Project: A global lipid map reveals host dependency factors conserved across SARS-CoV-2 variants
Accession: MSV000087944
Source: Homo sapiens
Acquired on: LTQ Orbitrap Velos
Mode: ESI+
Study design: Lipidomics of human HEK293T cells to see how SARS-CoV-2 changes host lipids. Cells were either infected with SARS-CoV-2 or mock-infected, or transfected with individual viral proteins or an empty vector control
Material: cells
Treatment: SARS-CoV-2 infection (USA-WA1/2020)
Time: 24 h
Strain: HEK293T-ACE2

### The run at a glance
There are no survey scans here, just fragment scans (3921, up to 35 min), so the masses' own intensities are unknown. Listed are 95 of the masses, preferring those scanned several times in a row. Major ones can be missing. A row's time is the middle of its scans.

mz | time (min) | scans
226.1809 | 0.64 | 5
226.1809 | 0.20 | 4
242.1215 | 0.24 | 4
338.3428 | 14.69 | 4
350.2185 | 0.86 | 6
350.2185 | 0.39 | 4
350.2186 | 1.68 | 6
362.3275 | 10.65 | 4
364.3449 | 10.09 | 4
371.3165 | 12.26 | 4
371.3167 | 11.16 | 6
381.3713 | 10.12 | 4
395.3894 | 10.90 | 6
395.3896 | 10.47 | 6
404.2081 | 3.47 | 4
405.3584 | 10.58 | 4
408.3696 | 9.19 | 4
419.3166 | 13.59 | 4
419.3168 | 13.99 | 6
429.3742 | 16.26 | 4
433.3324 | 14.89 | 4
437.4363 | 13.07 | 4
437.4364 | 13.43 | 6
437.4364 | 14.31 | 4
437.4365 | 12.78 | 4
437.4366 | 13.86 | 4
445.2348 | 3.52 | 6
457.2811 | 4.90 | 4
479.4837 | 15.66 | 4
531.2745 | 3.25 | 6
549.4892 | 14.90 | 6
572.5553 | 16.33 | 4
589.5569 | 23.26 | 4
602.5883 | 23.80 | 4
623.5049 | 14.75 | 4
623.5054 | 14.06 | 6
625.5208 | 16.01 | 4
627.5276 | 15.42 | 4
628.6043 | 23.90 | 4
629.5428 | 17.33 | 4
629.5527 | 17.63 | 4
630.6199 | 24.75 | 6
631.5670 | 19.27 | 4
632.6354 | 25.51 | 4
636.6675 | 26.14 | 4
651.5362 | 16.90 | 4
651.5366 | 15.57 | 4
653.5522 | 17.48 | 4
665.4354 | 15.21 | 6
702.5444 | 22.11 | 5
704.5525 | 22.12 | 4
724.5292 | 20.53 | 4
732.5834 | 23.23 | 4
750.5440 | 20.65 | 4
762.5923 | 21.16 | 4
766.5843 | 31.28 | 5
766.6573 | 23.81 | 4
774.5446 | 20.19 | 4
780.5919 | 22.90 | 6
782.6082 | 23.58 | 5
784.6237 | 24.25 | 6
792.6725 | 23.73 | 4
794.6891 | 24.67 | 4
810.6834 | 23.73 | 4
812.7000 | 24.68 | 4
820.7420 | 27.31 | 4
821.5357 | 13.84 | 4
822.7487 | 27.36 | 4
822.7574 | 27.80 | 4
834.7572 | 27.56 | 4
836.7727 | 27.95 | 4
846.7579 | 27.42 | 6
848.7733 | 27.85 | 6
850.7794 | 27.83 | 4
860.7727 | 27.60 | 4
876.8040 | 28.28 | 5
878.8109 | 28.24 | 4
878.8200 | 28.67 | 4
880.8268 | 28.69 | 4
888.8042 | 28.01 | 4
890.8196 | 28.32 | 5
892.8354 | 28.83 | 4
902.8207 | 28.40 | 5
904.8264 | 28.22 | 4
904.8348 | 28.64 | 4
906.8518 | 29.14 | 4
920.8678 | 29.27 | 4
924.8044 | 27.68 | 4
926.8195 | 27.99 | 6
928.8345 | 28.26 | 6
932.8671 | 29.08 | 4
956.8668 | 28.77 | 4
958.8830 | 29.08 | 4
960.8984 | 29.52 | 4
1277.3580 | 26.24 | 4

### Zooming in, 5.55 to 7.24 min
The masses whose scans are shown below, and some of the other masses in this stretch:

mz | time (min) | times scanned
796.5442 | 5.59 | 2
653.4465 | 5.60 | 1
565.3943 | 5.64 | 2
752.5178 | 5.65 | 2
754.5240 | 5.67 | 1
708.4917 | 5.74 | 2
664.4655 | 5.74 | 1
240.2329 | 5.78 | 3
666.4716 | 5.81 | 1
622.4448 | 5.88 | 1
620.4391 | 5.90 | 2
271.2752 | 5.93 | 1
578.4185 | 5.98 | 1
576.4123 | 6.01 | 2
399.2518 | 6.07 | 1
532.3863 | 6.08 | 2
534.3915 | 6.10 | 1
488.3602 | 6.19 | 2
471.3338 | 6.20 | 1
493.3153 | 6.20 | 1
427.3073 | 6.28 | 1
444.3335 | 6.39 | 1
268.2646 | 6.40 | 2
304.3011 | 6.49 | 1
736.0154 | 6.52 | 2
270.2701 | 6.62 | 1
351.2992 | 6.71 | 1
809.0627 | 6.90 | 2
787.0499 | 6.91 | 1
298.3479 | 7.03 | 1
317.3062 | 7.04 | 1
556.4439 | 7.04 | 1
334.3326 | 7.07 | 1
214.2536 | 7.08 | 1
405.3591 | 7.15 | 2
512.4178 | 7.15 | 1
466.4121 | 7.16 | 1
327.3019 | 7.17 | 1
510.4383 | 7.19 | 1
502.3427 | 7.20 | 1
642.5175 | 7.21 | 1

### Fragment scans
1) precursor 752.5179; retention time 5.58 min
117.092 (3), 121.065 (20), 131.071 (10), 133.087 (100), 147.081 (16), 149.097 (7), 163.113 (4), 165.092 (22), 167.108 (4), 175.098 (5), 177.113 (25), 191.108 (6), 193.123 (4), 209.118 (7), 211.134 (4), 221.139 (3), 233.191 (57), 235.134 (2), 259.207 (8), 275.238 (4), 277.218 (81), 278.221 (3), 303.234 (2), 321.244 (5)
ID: Tentatively CC(C)(C)CC(C)(C)c1ccc(OCCOCCOCCOCCOCCOCCOCCOCCOCCOCCOCCOCCO)cc1 or a related isomer (C38H70O13, [M+NH4]+).
Structure candidates for C38H70O13 [M+NH4]+, most likely first: CC(C)(C)CC(C)(C)c1ccc(OCCOCCOCCOCCOCCOCCOCCOCCOCCOCCOCCOCCO)cc1: 42% | CCCCCCCCc1ccc(OCCOCCOCCOCCOCCOCCOCCOCCOCCOCCOCCOCCO)cc1: 17% | not listed: 41%

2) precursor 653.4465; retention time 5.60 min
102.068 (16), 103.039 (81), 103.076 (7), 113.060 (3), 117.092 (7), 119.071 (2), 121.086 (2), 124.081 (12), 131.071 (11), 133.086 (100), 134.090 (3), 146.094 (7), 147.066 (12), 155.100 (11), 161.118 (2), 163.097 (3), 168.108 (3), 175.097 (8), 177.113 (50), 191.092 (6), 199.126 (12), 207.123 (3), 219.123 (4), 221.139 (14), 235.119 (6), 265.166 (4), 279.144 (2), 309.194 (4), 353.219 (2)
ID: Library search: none. Formula: undetermined. Low-mass fragments fit 147.066 C6H11O4+, 133.086 C6H13O3+, 131.071 C6H11O3+, 103.076 C5H11O2+, 103.039 C4H7O3+. Possible markers: 133.086 (polyethylene glycol unit).

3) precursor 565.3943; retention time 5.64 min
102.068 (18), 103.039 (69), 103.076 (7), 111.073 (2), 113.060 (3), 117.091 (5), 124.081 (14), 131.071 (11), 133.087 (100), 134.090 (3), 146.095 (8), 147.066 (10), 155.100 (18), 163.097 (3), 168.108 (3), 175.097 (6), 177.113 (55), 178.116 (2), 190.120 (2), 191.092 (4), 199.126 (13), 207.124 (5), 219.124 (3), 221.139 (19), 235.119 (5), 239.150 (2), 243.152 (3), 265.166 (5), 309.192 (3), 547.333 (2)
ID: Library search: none. Formula: undetermined. Low-mass fragments fit 147.066 C6H11O4+, 133.087 C6H13O3+, 131.071 C6H11O3+, 103.076 C5H11O2+, 103.039 C4H7O3+. Possible markers: 133.087 (polyethylene glycol unit).

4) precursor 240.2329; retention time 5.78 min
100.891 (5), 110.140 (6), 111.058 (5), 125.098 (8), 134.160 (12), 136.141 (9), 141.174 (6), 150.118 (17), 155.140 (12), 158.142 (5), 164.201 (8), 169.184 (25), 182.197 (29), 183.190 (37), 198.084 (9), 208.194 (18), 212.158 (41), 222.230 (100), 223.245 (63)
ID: Best ion formula, uncertain: C15H30NO+. This scan alone may not settle the call. Much of the strong signal is not assigned to this ion.

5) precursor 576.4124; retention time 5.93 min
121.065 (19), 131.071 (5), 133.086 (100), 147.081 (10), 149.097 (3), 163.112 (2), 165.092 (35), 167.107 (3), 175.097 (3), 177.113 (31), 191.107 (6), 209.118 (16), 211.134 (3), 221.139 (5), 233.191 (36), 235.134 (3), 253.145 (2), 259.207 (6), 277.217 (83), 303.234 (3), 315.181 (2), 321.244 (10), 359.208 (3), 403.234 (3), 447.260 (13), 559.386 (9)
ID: [M+NH4]+ of C30H54O9; best candidate, uncertain: Anapoe-X-114, CC(C)(C)CC(C)(C)c1ccc(OCCOCCOCCOCCOCCOCCOCCOCCO)cc1. Class: Benzene and substituted derivatives.
Structure candidates for C30H54O9 [M+NH4]+, most likely first: Anapoe-X-114, CC(C)(C)CC(C)(C)c1ccc(OCCOCCOCCOCCOCCOCCOCCOCCO)cc1: 61% | not listed: 39%

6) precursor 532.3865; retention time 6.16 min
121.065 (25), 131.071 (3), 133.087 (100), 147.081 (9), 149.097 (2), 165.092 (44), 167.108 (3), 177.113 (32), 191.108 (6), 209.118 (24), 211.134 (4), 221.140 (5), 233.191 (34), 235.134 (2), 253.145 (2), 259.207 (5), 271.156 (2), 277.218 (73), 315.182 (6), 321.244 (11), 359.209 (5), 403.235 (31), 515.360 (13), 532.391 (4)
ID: [M+NH4]+ of C28H50O8, probably CC(C)(C)CC(C)(C)c1ccc(OCCOCCOCCOCCOCCOCCOCCO)cc1. Class: Benzene and substituted derivatives.
Structure candidates for C28H50O8 [M+NH4]+, most likely first: CC(C)(C)CC(C)(C)c1ccc(OCCOCCOCCOCCOCCOCCOCCO)cc1: 74% | not listed: 26%

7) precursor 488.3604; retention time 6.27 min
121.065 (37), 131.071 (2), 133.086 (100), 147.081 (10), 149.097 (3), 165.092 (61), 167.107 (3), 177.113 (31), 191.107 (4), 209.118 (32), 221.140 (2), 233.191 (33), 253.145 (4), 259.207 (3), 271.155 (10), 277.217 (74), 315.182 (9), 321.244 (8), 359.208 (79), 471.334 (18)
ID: [M+NH4]+ of C26H46O7, probably CC(C)(C)CC(C)(C)c1ccc(OCCOCCOCCOCCOCCOCCO)cc1. Class: Benzene and substituted derivatives.
Structure candidates for C26H46O7 [M+NH4]+, most likely first: CC(C)(C)CC(C)(C)c1ccc(OCCOCCOCCOCCOCCOCCO)cc1: 73% | not listed: 27%

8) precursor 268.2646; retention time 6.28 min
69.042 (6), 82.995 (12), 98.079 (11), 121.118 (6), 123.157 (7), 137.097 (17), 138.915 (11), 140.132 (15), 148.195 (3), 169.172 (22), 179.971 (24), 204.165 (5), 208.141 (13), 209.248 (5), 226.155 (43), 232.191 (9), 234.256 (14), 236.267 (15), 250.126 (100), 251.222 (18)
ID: Best ion formula, uncertain: C17H34NO+. This scan alone may not settle the call. Much of the strong signal is not assigned to this ion.

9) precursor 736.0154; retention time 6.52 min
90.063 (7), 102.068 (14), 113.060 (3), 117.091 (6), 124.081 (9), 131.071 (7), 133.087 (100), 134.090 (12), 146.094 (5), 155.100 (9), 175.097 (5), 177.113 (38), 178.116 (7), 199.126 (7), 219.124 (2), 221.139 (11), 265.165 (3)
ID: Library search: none. Formula: undetermined. Low-mass fragments fit 133.087 C6H13O3+, 131.071 C6H11O3+, 117.091 C6H13O2+. Possible markers: 133.087 (polyethylene glycol unit).

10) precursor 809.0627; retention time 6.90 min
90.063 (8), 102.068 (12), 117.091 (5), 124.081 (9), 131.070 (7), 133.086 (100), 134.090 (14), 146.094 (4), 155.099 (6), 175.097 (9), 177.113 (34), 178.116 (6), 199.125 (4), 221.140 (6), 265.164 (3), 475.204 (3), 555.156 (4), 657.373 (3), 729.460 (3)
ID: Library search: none. Formula: undetermined. Low-mass fragments fit 133.086 C6H13O3+, 131.070 C6H11O3+. Possible markers: 133.086 (polyethylene glycol unit).

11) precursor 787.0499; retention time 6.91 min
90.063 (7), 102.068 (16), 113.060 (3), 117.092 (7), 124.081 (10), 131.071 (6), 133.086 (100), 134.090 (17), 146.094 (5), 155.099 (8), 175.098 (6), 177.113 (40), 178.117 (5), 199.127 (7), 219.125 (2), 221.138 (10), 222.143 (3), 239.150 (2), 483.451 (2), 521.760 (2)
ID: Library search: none. Formula: undetermined. Low-mass fragments fit 133.086 C6H13O3+, 131.071 C6H11O3+, 117.092 C6H13O2+. Possible markers: 133.086 (polyethylene glycol unit).

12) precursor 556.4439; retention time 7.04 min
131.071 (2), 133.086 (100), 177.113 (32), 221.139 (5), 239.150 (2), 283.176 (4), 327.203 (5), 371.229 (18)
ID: Tentatively Octaethylene glycol monododecyl ether, CCCCCCCCCCCCOCCOCCOCCOCCOCCOCCOCCOCCO or a related isomer (C28H58O9, [M+NH4]+). Class: Organooxygen compounds.

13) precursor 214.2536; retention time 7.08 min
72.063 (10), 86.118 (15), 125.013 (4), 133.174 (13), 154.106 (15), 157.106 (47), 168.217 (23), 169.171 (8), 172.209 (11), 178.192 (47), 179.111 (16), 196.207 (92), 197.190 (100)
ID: The ion is C14H32N+. Much of the strong signal is not assigned to this ion.

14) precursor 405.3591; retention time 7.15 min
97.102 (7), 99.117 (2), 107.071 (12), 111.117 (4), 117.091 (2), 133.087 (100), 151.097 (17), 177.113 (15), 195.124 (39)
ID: Ion C23H49O5+, likely [M+H]+ of C23H48O5; structure open. Class: Organooxygen compounds.

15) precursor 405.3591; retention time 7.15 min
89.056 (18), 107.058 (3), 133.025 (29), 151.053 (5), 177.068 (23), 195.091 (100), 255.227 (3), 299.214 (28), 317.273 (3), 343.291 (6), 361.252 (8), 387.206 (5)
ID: The ion is C23H49O5+. This scan alone may not settle the call. Much of the strong signal is not assigned to this ion.

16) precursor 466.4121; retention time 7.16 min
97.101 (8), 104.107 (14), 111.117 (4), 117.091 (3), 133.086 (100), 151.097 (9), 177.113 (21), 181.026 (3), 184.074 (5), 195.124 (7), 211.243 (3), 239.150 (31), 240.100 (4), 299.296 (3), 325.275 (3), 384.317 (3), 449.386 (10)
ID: Tentatively CCCCCCCCCCCCCCCOCCOCCOCCOCCOCCO or a related isomer (C25H52O6, [M+NH4]+).

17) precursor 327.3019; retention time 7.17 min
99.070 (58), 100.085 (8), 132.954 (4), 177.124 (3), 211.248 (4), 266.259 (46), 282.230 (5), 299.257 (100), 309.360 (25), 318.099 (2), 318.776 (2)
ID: Best ion formula, uncertain: C19H39N2O2+. This scan alone may not settle the call. Much of the strong signal is not assigned to this ion.

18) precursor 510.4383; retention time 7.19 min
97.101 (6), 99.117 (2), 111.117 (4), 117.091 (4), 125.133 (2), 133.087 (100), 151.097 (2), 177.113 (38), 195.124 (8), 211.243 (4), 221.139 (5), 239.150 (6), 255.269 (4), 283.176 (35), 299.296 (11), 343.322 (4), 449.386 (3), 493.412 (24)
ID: Tentatively CCCCCCCCCCCCCCCOCCOCCOCCOCCOCCOCCO or a related isomer (C27H56O7, [M+NH4]+). Class: Organooxygen compounds.
Structure candidates for C27H56O7 [M+NH4]+, most likely first: CCCCCCCCCCCCCCCOCCOCCOCCOCCOCCOCCO: 27% | not listed: 73%

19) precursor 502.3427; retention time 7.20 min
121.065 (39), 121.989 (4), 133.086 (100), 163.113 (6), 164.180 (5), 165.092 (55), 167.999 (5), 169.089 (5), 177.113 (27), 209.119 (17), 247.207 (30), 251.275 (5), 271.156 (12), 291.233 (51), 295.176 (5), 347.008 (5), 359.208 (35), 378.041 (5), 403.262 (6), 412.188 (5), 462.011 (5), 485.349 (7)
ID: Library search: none. Formula: undetermined. Low-mass fragments fit 165.092 C10H13O2+, 133.086 C6H13O3+, 121.065 C8H9O+. Possible markers: 133.086 (polyethylene glycol unit).

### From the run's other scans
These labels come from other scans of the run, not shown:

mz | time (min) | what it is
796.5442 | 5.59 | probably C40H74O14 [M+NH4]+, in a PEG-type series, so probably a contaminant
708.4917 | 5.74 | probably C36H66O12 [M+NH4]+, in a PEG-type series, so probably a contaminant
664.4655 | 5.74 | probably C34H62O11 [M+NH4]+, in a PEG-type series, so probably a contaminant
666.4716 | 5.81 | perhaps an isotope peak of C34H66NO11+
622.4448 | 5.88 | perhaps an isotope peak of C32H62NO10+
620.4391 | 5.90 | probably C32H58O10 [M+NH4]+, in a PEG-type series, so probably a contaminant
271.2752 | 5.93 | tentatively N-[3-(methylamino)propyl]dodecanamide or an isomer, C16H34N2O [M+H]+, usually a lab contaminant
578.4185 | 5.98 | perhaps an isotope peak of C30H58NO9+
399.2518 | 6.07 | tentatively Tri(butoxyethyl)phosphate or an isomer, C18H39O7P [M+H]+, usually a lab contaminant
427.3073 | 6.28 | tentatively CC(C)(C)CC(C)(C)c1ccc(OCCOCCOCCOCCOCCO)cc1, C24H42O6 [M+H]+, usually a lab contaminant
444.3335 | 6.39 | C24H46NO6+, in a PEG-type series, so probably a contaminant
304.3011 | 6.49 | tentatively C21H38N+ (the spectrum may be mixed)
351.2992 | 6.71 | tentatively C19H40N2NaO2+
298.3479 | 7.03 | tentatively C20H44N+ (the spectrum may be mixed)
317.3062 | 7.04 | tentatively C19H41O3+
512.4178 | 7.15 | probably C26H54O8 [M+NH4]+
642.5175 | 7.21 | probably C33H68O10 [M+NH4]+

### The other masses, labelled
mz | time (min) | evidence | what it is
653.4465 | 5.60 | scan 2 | not assigned
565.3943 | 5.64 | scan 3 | not assigned
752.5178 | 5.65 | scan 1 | tentatively CC(C)(C)CC(C)(C)c1ccc(OCCOCCOCCOCCOCCOCCOCCOCCOCCOCCOCCOCCO)cc1 or an isomer, C38H70O13 [M+NH4]+, usually a lab contaminant
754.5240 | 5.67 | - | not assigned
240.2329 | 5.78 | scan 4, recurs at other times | tentatively C15H30NO+ (the spectrum may be mixed) (perhaps background, or a peak's tail)
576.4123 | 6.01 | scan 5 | tentatively Anapoe-X-114, C30H54O9 [M+NH4]+, usually a lab contaminant
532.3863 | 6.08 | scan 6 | likely CC(C)(C)CC(C)(C)c1ccc(OCCOCCOCCOCCOCCOCCOCCO)cc1, C28H50O8 [M+NH4]+, usually a lab contaminant
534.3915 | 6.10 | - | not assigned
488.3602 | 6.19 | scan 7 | likely CC(C)(C)CC(C)(C)c1ccc(OCCOCCOCCOCCOCCOCCO)cc1, C26H46O7 [M+NH4]+, usually a lab contaminant
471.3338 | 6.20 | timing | probably [M+H]+ of the molecule that gives 488.3602 (C26H46O7), usually a lab contaminant
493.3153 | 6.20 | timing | probably [M+Na]+ of the molecule that gives 488.3602 (C26H46O7), usually a lab contaminant
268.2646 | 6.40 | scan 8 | tentatively C17H34NO+ (the spectrum may be mixed)
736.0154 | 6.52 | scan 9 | not assigned
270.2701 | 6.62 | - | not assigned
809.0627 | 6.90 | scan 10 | not assigned
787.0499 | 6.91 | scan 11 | not assigned
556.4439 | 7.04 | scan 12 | tentatively Octaethylene glycol monododecyl ether or an isomer, C28H58O9 [M+NH4]+, usually a lab contaminant
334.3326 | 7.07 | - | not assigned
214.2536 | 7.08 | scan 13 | probably C14H32N+ (the spectrum may be mixed)
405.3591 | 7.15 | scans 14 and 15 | probably C23H48O5 [M+H]+
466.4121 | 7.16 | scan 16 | tentatively CCCCCCCCCCCCCCCOCCOCCOCCOCCOCCO or an isomer, C25H52O6 [M+NH4]+, usually a lab contaminant
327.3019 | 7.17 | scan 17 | tentatively C19H39N2O2+ (the spectrum may be mixed)
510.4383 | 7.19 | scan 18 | tentatively CCCCCCCCCCCCCCCOCCOCCOCCOCCOCCOCCO or an isomer, C27H56O7 [M+NH4]+, usually a lab contaminant
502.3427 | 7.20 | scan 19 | not assigned

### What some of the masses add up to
- At 6.19 min, 3 masses probably come from one molecule, likely CC(C)(C)CC(C)(C)c1ccc(OCCOCCOCCOCCOCCOCCO)cc1 (C26H46O7), usually a lab contaminant: 488.3602 [M+NH4]+, 471.3338 [M+H]+ and 493.3153 [M+Na]+.